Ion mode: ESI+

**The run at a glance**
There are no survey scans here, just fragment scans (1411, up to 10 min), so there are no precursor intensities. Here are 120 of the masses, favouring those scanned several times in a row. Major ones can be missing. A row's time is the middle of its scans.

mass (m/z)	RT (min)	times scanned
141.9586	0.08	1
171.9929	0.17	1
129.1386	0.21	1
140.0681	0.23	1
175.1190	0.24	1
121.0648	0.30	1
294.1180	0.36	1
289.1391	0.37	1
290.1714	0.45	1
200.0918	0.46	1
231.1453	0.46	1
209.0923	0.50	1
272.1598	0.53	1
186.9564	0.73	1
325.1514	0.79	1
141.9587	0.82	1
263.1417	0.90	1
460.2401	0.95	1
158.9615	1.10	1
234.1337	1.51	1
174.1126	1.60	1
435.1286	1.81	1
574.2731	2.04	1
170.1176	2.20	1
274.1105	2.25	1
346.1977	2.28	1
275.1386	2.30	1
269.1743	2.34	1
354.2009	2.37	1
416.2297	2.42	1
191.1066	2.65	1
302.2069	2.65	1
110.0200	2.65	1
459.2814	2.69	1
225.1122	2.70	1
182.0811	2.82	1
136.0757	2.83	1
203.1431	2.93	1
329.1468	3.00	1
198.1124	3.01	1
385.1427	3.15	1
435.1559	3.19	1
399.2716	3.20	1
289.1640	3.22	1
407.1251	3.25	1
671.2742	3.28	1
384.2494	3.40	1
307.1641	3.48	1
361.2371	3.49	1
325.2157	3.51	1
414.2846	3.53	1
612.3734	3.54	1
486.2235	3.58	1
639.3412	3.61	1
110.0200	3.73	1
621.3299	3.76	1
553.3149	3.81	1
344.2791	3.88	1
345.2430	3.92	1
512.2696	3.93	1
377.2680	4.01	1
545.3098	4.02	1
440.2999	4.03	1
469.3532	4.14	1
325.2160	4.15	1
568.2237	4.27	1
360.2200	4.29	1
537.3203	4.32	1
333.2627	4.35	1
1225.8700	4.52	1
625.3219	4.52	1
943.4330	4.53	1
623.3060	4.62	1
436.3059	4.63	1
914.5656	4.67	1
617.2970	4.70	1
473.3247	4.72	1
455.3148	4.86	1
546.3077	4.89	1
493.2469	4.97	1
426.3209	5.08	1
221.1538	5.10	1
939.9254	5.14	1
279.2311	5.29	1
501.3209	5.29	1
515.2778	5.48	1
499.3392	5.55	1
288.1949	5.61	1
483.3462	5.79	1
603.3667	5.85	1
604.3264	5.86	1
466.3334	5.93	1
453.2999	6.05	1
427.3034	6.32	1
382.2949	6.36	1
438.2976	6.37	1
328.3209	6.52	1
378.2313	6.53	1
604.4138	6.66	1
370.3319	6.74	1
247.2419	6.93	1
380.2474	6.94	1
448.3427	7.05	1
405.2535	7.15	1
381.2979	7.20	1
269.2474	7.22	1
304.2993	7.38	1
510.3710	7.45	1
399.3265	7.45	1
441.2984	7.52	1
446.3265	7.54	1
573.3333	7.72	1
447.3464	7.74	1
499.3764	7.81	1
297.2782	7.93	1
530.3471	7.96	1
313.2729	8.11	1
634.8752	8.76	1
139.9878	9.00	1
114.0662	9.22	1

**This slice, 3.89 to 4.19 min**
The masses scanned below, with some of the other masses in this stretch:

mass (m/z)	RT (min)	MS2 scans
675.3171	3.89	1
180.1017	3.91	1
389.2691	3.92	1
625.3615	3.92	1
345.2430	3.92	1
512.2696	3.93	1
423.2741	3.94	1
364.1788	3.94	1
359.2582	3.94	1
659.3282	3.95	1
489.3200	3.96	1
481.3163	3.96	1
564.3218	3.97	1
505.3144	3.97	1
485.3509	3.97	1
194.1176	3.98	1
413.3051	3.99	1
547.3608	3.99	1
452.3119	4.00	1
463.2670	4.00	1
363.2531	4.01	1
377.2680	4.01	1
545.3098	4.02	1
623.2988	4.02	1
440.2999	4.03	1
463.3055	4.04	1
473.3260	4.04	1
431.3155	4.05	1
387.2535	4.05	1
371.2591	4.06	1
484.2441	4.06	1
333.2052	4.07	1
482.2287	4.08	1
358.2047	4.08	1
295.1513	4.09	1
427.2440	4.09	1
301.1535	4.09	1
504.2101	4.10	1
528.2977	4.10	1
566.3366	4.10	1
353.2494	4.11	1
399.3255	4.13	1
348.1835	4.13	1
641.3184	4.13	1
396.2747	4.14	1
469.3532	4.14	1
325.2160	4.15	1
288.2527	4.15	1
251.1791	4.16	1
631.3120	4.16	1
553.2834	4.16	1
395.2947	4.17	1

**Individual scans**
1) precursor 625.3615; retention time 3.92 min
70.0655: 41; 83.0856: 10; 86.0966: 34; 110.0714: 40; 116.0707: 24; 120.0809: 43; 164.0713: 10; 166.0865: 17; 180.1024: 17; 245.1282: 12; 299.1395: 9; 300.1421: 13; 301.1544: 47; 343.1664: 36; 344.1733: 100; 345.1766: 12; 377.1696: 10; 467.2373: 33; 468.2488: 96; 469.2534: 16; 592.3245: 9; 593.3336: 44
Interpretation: C34H49N4O7+; most likely C34H48N4O7 as [M+H]+. No structure assigned. Estimated probability 0.88. Class: Tetrapyrroles and derivatives.
Peak assignments: 70.0655 C4H8N+; 83.0856 C6H11+; 86.0966 C5H12N+; 110.0714 C5H8N3+; 116.0707 C5H10NO2+; 120.0809 C8H10N+; 164.0713 C9H10NO2+; 166.0865 C9H12NO2+; 180.1024 C10H14NO2+; 245.1282 C14H17N2O2+; 299.1395 C17H19N2O3+; 300.1421 C12H20N4O5+•; 301.1544 C17H21N2O3+; 343.1664 C19H23N2O4+; 344.1733 C19H24N2O4+•; 377.1696 C19H25N2O6+; 468.2488 C26H34N3O5+; 593.3336 C33H45N4O6+ loss of CH4O

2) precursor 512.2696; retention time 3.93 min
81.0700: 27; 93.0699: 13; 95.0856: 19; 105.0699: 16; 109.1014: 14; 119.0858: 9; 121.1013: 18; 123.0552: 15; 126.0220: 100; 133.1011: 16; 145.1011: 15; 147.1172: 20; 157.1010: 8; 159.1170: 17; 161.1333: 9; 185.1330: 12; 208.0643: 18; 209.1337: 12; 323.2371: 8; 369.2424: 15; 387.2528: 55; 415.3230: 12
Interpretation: Level 3: related to the [M+H-2H2O]+ ion of (((3a,4b,7a)-3,4,7-trihydroxy-24-oxocholan-24-yl)amino)ethanesulfonic acid, CC(CCC(=O)NCCS(=O)(=O)O)C1CCC2C3C(O)CC4C(O)C(O)CCC4(C)C3CCC12C, with +O2 (+31.9898 Da). Ion formula C26H42NO7S+. Treat the relationship as a lead only.
Peak assignments: 81.0700 C6H9+; 93.0699 C7H9+; 95.0856 C7H11+; 105.0699 C8H9+; 109.1014 C8H13+; 119.0858 C9H11+; 121.1013 C9H13+; 126.0220 C2H8NO3S+; 133.1011 C10H13+; 145.1011 C11H13+; 147.1172 C11H15+; 157.1010 C12H13+; 159.1170 C12H15+; 161.1333 C12H17+; 185.1330 C14H17+; 208.0643 C7H14NO4S+; 209.1337 C16H17+; 369.2424 C24H33O3+

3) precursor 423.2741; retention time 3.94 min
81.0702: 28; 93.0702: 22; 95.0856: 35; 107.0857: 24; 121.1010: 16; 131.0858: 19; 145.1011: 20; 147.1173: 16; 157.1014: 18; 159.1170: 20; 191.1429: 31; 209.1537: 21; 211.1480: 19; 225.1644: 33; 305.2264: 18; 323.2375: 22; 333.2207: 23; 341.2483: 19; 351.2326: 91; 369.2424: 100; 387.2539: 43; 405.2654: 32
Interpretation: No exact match. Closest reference: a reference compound, CC(CCC(=O)O)C1CCC2C3C(=O)C(O)C4CC(O)CCC4(C)C3CCC12C ([M+H]+ 407.2792), shifted by +15.9949 (+O). So [M+H]+ of C24H38O6. The scaffold is a hypothesis.
Peak assignments: 81.0702 C6H9+; 93.0702 C7H9+; 95.0856 C7H11+; 107.0857 C8H11+; 121.1010 C9H13+; 131.0858 C10H11+; 145.1011 C11H13+; 147.1173 C11H15+; 157.1014 C12H13+; 159.1170 C12H15+; 211.1480 C16H19+; 225.1644 C17H21+; 323.2375 C23H31O+; 333.2207 C24H29O+; 341.2483 C23H33O2+; 351.2326 C24H31O2+; 369.2424 C24H33O3+ loss of 3 H2O; 387.2539 C24H35O4+ loss of 2 H2O; 405.2654 C24H37O5+ loss of H2O

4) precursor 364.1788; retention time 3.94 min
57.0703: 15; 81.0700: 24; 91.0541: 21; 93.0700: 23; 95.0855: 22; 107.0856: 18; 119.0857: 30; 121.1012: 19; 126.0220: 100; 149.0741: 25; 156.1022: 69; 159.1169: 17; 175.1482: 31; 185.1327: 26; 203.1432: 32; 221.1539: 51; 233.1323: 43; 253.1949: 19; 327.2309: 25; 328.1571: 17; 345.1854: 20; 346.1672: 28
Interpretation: Tentatively the lipid FA 14:2;O2 amide of taurine (C16H29NO6S, [M+H]+). Estimated probability 0.65.
Peak assignments: 57.0703 C4H9+; 81.0700 C6H9+; 91.0541 C7H7+; 93.0700 C7H9+; 95.0855 C7H11+; 107.0856 C8H11+; 119.0857 C9H11+; 121.1012 C9H13+; 126.0220 C2H8NO3S+; 156.1022 C8H14NO2+; 159.1169 C12H15+; 175.1482 C13H19+; 185.1327 C14H17+; 203.1432 C14H19O+; 221.1539 C14H21O2+; 328.1571 C16H26NO4S+ loss of 2 H2O; 346.1672 C16H28NO5S+ loss of H2O

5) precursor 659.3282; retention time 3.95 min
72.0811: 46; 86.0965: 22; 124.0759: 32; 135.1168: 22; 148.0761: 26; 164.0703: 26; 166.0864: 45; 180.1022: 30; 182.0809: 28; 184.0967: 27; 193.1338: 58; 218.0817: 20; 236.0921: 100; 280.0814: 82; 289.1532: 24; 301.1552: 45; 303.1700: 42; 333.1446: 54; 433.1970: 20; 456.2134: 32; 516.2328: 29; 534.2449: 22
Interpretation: Tentative composition C33H47N4O10+. Estimated probability 0.50.
Peak assignments: 72.0811 C4H10N+; 86.0965 C5H12N+; 124.0759 C7H10NO+; 135.1168 C10H15+; 148.0761 C9H10NO+; 164.0703 C9H10NO2+; 166.0864 C9H12NO2+; 180.1022 C10H14NO2+; 182.0809 C9H12NO3+; 184.0967 C9H14NO3+; 193.1338 C11H17N2O+; 218.0817 C12H12NO3+; 236.0921 C12H14NO4+; 280.0814 C13H14NO6+; 301.1552 C17H21N2O3+; 303.1700 C17H23N2O3+; 333.1446 C17H21N2O5+; 433.1970 C22H29N2O7+; 456.2134 C24H30N3O6+; 516.2328 C26H34N3O8+; 534.2449 C26H36N3O9+

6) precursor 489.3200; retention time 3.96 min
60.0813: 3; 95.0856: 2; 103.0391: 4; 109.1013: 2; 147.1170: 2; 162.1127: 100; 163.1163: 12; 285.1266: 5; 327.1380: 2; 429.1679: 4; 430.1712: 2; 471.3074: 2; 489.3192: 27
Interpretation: C27H46NaO6+; most likely C27H46O6 as [M+Na]+. No structure assigned. Much of the strong signal is not assigned to this ion.

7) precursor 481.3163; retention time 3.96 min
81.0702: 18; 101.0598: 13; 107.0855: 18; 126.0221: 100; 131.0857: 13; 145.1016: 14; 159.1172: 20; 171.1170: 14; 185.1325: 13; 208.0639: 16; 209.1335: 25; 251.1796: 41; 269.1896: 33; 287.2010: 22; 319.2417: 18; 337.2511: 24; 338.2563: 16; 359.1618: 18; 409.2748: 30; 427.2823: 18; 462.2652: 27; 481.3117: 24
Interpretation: Tentative composition C27H45O7+. Another ion of the same compound would help confirm this. Estimated probability 0.54.
Peak assignments: 81.0702 C6H9+; 101.0598 C5H9O2+; 107.0855 C8H11+; 131.0857 C10H11+; 145.1016 C11H13+; 159.1172 C12H15+; 171.1170 C13H15+; 185.1325 C14H17+; 209.1335 C16H17+; 251.1796 C19H23+; 287.2010 C19H27O2+; 319.2417 C24H31+; 337.2511 C24H33O+; 409.2748 C27H37O3+; 481.3117 precursor

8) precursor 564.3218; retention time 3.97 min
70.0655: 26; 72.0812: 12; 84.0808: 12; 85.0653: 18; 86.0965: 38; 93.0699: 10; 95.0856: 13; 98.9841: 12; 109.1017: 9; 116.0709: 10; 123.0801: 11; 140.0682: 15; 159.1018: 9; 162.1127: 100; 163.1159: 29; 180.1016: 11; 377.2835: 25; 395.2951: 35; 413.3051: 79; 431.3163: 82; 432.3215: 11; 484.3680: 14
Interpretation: Tentative composition C27H50NO9S+.

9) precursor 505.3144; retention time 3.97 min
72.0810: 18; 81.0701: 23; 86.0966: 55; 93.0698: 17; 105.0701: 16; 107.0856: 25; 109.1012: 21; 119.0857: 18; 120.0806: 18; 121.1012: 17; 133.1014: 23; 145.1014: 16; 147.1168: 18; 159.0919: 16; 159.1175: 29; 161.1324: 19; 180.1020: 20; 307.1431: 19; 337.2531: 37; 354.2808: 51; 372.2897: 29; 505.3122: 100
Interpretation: Low-mass fragments fit 161.1324 C12H17+, 159.1175 C12H15+, 159.0919 C10H11N2+, 147.1168 C11H15+, 145.1014 C11H13+, 133.1014 C10H13+, 121.1012 C9H13+, 120.0806 C8H10N+, 119.0857 C9H11+, 109.1012 C8H13+, 107.0856 C8H11+, 105.0701 C8H9+, 93.0698 C7H9+, 86.0966 C5H12N+, 81.0701 C6H9+, 72.0810 C4H10N+. Ranked ion formulas (unconfirmed): C25H41N6O5+ 0.11. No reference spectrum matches.

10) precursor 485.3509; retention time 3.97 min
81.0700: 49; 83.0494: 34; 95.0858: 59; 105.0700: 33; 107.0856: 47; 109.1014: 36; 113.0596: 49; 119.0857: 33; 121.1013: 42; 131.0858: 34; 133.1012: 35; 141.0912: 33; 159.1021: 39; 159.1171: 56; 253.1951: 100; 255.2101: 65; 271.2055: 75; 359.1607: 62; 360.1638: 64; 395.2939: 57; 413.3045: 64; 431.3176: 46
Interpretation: Low-mass fragments fit 159.1171 C12H15+, 159.1021 C8H15O3+, 141.0912 C8H13O2+, 133.1012 C10H13+, 131.0858 C10H11+, 121.1013 C9H13+, 119.0857 C9H11+, 109.1014 C8H13+, 107.0856 C8H11+, 105.0700 C8H9+, 95.0858 C7H11+, 83.0494 C5H7O+, 81.0700 C6H9+. No confident formula. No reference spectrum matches.

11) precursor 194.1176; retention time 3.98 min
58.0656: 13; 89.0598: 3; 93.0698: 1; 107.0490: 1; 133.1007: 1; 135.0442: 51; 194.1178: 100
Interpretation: [M]+ of C11H16NO2; best candidate, uncertain: (4-carboxyphenyl)methyl-trimethylazanium, C[N+](C)(C)Cc1ccc(C(=O)O)cc1. Estimated probability 0.56.
Peak assignments: 58.0656 C3H8N+; 135.0442 C8H7O2+ loss of C3H9N; 194.1178 precursor
Possible structures for C11H16NO2 [M]+ (probability): (4-carboxyphenyl)methyl-trimethylazanium, C[N+](C)(C)Cc1ccc(C(=O)O)cc1: 56%; (3-carboxyphenyl)methyl-trimethylazanium, C[N+](C)(C)Cc1cccc(C(=O)O)c1: 6%; not listed: 38%

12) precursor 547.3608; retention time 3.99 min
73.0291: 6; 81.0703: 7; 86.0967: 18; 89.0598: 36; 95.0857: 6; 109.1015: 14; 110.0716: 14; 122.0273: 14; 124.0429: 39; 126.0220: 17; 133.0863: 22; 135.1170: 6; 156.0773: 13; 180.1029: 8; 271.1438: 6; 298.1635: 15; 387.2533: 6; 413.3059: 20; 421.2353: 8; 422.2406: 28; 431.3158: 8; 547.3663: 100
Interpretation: Low-mass fragments fit 135.1170 C10H15+, 133.0863 C6H13O3+, 109.1015 C8H13+, 95.0857 C7H11+, 89.0598 C4H9O2+, 86.0967 C5H12N+, 81.0703 C6H9+, 73.0291 C3H5O2+. No confident formula. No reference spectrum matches.

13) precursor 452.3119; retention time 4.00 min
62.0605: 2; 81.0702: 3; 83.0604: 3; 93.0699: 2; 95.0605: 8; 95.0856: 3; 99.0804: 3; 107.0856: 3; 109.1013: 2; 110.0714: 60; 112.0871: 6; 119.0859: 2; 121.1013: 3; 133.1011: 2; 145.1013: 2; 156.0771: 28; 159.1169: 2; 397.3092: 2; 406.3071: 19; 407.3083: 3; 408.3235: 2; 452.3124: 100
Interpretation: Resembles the [M+H-H2O]+ spectrum of His-CA (CC(CCC(=O)NC(Cc1c[nH]cn1)C(=O)O)C1CCC2C3C(O)CC4CC(O)CCC4(C)C3CC(O)C12C, m/z 528.3432); the precursor differs by -C6H4. Ion formula C24H42N3O5+. Treat the relationship as a lead only.
Peak assignments: 81.0702 C6H9+; 83.0604 C4H7N2+; 93.0699 C7H9+; 95.0605 C5H7N2+; 95.0856 C7H11+; 107.0856 C8H11+; 109.1013 C8H13+; 110.0714 C5H8N3+; 112.0871 C5H10N3+; 119.0859 C9H11+; 121.1013 C9H13+; 133.1011 C10H13+; 145.1013 C11H13+; 156.0771 C6H10N3O2+; 159.1169 C12H15+; 452.3124 precursor

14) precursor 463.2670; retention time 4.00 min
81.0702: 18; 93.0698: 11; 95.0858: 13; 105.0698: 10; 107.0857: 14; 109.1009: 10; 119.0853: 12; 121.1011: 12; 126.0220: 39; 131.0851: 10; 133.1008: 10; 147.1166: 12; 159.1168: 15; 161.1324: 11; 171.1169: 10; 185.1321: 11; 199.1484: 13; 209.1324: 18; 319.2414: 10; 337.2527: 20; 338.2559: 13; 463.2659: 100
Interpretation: Low-mass fragments fit 171.1169 C13H15+, 161.1324 C12H17+, 159.1168 C12H15+, 147.1166 C11H15+, 133.1008 C10H13+, 131.0851 C10H11+, 121.1011 C9H13+, 119.0853 C9H11+, 109.1009 C8H13+, 107.0857 C8H11+, 105.0698 C8H9+, 95.0858 C7H11+, 93.0698 C7H9+, 81.0702 C6H9+. No confident formula. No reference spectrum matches.

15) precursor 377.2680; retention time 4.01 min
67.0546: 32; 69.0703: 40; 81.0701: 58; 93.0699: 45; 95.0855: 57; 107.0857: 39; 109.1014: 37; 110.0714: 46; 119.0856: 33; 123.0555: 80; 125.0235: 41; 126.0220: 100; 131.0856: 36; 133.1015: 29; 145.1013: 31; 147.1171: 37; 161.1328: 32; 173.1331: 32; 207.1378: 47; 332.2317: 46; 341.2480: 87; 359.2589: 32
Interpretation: Tentative composition C23H37O4+. Estimated probability 0.64.
Peak assignments: 67.0546 C5H7+; 69.0703 C5H9+; 81.0701 C6H9+; 93.0699 C7H9+; 95.0855 C7H11+; 107.0857 C8H11+; 109.1014 C8H13+; 119.0856 C9H11+; 125.0235 C6H5O3+; 131.0856 C10H11+; 133.1015 C10H13+; 145.1013 C11H13+; 147.1171 C11H15+; 161.1328 C12H17+; 173.1331 C13H17+; 207.1378 C13H19O2+; 341.2480 C23H33O2+ loss of 2 H2O; 359.2589 C23H35O3+ loss of H2O
Possible structures for C23H38O5 [M+H-H2O]+ (probability): Butaprost (free acid), CCCC1(C(O)CC=CC2C(O)CC(=O)C2CCCCCCC(=O)O)CCC1: 7%; CCCCC1(C(O)C=CC2C(O)CC(=O)C2CCCCCCC(=O)O)CCC1: 3%; not listed: 90%

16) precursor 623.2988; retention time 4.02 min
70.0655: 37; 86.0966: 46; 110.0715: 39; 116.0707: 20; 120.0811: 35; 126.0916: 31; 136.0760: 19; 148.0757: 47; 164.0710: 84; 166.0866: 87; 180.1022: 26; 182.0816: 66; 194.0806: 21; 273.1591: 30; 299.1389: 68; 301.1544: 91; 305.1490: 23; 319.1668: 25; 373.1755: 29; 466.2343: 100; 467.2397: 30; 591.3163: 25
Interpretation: Low-mass fragments fit 136.0760 C8H10NO+, 126.0916 C7H12NO+, 120.0811 C8H10N+, 116.0707 C5H10NO2+, 86.0966 C5H12N+, 70.0655 C4H8N+. No confident formula. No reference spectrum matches.

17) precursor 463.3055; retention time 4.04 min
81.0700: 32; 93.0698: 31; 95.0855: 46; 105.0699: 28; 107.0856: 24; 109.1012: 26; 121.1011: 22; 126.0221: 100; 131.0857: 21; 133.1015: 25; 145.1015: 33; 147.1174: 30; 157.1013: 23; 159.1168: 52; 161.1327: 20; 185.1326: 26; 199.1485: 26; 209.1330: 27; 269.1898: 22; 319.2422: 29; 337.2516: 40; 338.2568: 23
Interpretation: Tentative composition C27H43O6+. Another ion of the same compound would help confirm this. Estimated probability 0.90.
Peak assignments: 81.0700 C6H9+; 93.0698 C7H9+; 95.0855 C7H11+; 105.0699 C8H9+; 107.0856 C8H11+; 109.1012 C8H13+; 121.1011 C9H13+; 131.0857 C10H11+; 133.1015 C10H13+; 145.1015 C11H13+; 147.1174 C11H15+; 157.1013 C12H13+; 159.1168 C12H15+; 161.1327 C12H17+; 185.1326 C14H17+; 199.1485 C15H19+; 209.1330 C16H17+; 269.1898 C19H25O+; 319.2422 C24H31+; 337.2516 C24H33O+

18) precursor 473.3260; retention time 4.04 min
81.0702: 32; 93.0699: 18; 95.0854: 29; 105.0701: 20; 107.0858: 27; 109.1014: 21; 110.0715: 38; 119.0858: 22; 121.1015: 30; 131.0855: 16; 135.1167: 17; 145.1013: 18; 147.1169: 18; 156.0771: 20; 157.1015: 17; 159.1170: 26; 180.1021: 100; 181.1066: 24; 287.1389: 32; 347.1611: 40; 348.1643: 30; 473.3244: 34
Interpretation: Tentative composition C29H45O5+. Estimated probability 0.54.
Peak assignments: 81.0702 C6H9+; 93.0699 C7H9+; 95.0854 C7H11+; 105.0701 C8H9+; 107.0858 C8H11+; 109.1014 C8H13+; 119.0858 C9H11+; 121.1015 C9H13+; 131.0855 C10H11+; 135.1167 C10H15+; 145.1013 C11H13+; 147.1169 C11H15+; 157.1015 C12H13+; 159.1170 C12H15+; 473.3244 precursor

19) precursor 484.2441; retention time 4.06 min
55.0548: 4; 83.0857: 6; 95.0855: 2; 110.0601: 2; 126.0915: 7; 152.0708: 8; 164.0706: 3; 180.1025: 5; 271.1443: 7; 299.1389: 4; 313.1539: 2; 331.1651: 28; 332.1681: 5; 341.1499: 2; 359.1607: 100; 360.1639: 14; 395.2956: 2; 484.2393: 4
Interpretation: The ion is C26H34N3O6+. Estimated probability 0.98. Class: Tetrapyrroles and derivatives.
Peak assignments: 55.0548 C4H7+; 83.0857 C6H11+; 126.0915 C7H12NO+; 152.0708 C8H10NO2+; 180.1025 C10H14NO2+; 271.1443 C16H19N2O2+; 331.1651 C18H23N2O4+; 359.1607 C19H23N2O5+; 484.2393 precursor

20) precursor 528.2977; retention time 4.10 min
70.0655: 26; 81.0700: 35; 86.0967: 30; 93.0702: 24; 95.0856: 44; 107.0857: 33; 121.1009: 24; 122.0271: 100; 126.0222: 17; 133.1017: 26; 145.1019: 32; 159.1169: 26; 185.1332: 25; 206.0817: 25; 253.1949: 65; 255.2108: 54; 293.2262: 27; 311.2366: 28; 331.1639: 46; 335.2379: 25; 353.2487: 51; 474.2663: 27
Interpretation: C27H46NO7S+; most likely C27H45NO7S as [M+H]+. No structure assigned. Estimated probability 0.89.
Peak assignments: 70.0655 C4H8N+; 81.0700 C6H9+; 86.0967 C5H12N+; 93.0702 C7H9+; 95.0856 C7H11+; 107.0857 C8H11+; 121.1009 C9H13+; 122.0271 C3H8NO2S+; 126.0222 C2H8NO3S+; 133.1017 C10H13+; 145.1019 C11H13+; 159.1169 C12H15+; 185.1332 C14H17+; 206.0817 C11H12NO3+; 253.1949 C19H25+; 255.2108 C19H27+; 311.2366 C22H31O+; 331.1639 C15H25NO7+•; 335.2379 C24H31O+; 353.2487 C24H33O2+; 474.2663 C27H40NO4S+ loss of 3 H2O

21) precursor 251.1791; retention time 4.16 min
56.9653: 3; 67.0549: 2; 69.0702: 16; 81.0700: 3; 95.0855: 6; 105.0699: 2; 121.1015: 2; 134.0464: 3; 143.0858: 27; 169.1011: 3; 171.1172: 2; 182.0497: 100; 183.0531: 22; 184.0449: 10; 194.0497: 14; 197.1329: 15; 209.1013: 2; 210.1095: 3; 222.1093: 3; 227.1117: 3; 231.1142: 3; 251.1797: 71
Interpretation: Tentative composition C19H23+. Possibly formed in the source.

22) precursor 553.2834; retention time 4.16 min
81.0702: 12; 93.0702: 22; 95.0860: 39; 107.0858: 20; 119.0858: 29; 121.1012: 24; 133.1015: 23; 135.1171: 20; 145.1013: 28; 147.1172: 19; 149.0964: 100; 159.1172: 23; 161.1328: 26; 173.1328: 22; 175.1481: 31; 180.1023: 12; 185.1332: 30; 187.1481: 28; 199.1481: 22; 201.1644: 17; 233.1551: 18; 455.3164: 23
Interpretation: Tentative composition C27H46NaO8S+. Another ion of the same compound would help confirm this. Estimated probability 0.58.
Peak assignments: 81.0702 C6H9+; 93.0702 C7H9+; 95.0860 C7H11+; 107.0858 C8H11+; 119.0858 C9H11+; 121.1012 C9H13+; 133.1015 C10H13+; 135.1171 C10H15+; 145.1013 C11H13+; 147.1172 C11H15+; 149.0964 C10H13O+; 159.1172 C12H15+; 161.1328 C12H17+; 173.1328 C13H17+; 175.1481 C13H19+; 185.1332 C14H17+; 187.1481 C14H19+; 199.1481 C15H19+; 201.1644 C15H21+

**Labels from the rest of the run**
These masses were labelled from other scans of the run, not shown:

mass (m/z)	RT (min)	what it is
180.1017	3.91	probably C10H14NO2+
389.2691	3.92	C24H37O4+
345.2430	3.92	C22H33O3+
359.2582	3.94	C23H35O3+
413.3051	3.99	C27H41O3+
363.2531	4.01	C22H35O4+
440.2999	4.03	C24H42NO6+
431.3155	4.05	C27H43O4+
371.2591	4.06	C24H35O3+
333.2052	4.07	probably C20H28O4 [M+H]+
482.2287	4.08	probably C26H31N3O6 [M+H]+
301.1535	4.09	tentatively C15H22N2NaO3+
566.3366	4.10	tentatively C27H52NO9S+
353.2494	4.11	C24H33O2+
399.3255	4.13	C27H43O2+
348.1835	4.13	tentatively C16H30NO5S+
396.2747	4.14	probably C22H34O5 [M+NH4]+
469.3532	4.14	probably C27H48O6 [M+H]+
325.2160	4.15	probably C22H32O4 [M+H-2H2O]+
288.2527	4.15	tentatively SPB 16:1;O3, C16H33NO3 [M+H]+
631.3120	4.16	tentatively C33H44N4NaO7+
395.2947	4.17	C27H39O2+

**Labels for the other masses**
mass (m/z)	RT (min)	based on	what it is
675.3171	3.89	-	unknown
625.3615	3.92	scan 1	probably C34H48N4O7 [M+H]+
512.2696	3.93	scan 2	C26H42NO7S+
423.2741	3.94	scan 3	probably C24H38O6 [M+H]+
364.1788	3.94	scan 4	tentatively FA 14:2;O2 amide of taurine, C16H29NO6S [M+H]+
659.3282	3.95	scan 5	tentatively C33H47N4O10+
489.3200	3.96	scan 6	probably C27H46O6 [M+Na]+ (the spectrum may be mixed)
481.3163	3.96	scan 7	tentatively C27H45O7+
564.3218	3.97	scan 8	tentatively C27H50NO9S+
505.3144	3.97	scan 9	unknown
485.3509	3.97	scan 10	unknown
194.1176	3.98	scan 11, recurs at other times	tentatively (4-carboxyphenyl)methyl-trimethylazanium, C11H16NO2 [M]+, usually a lab contaminant (perhaps background, or a peak's tail)
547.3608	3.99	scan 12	unknown
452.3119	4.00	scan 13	C24H42N3O5+
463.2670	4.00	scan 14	unknown
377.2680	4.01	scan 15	tentatively C23H37O4+
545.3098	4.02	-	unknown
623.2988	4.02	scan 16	unknown
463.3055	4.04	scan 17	tentatively C27H43O6+
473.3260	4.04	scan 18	tentatively C29H45O5+
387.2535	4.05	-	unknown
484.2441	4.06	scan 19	C26H34N3O6+
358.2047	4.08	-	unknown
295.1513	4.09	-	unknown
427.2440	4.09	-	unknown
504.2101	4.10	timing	probably [M+Na]+ of the molecule that gives 482.2287 (C26H31N3O6)
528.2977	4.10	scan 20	probably C27H45NO7S [M+H]+
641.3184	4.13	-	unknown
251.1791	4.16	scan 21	tentatively C19H23+
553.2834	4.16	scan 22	tentatively C27H46NaO8S+

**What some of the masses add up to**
- At 4.08 min, 2 masses probably come from one molecule, C26H31N3O6: 482.2287 [M+H]+ and 504.2101 [M+Na]+.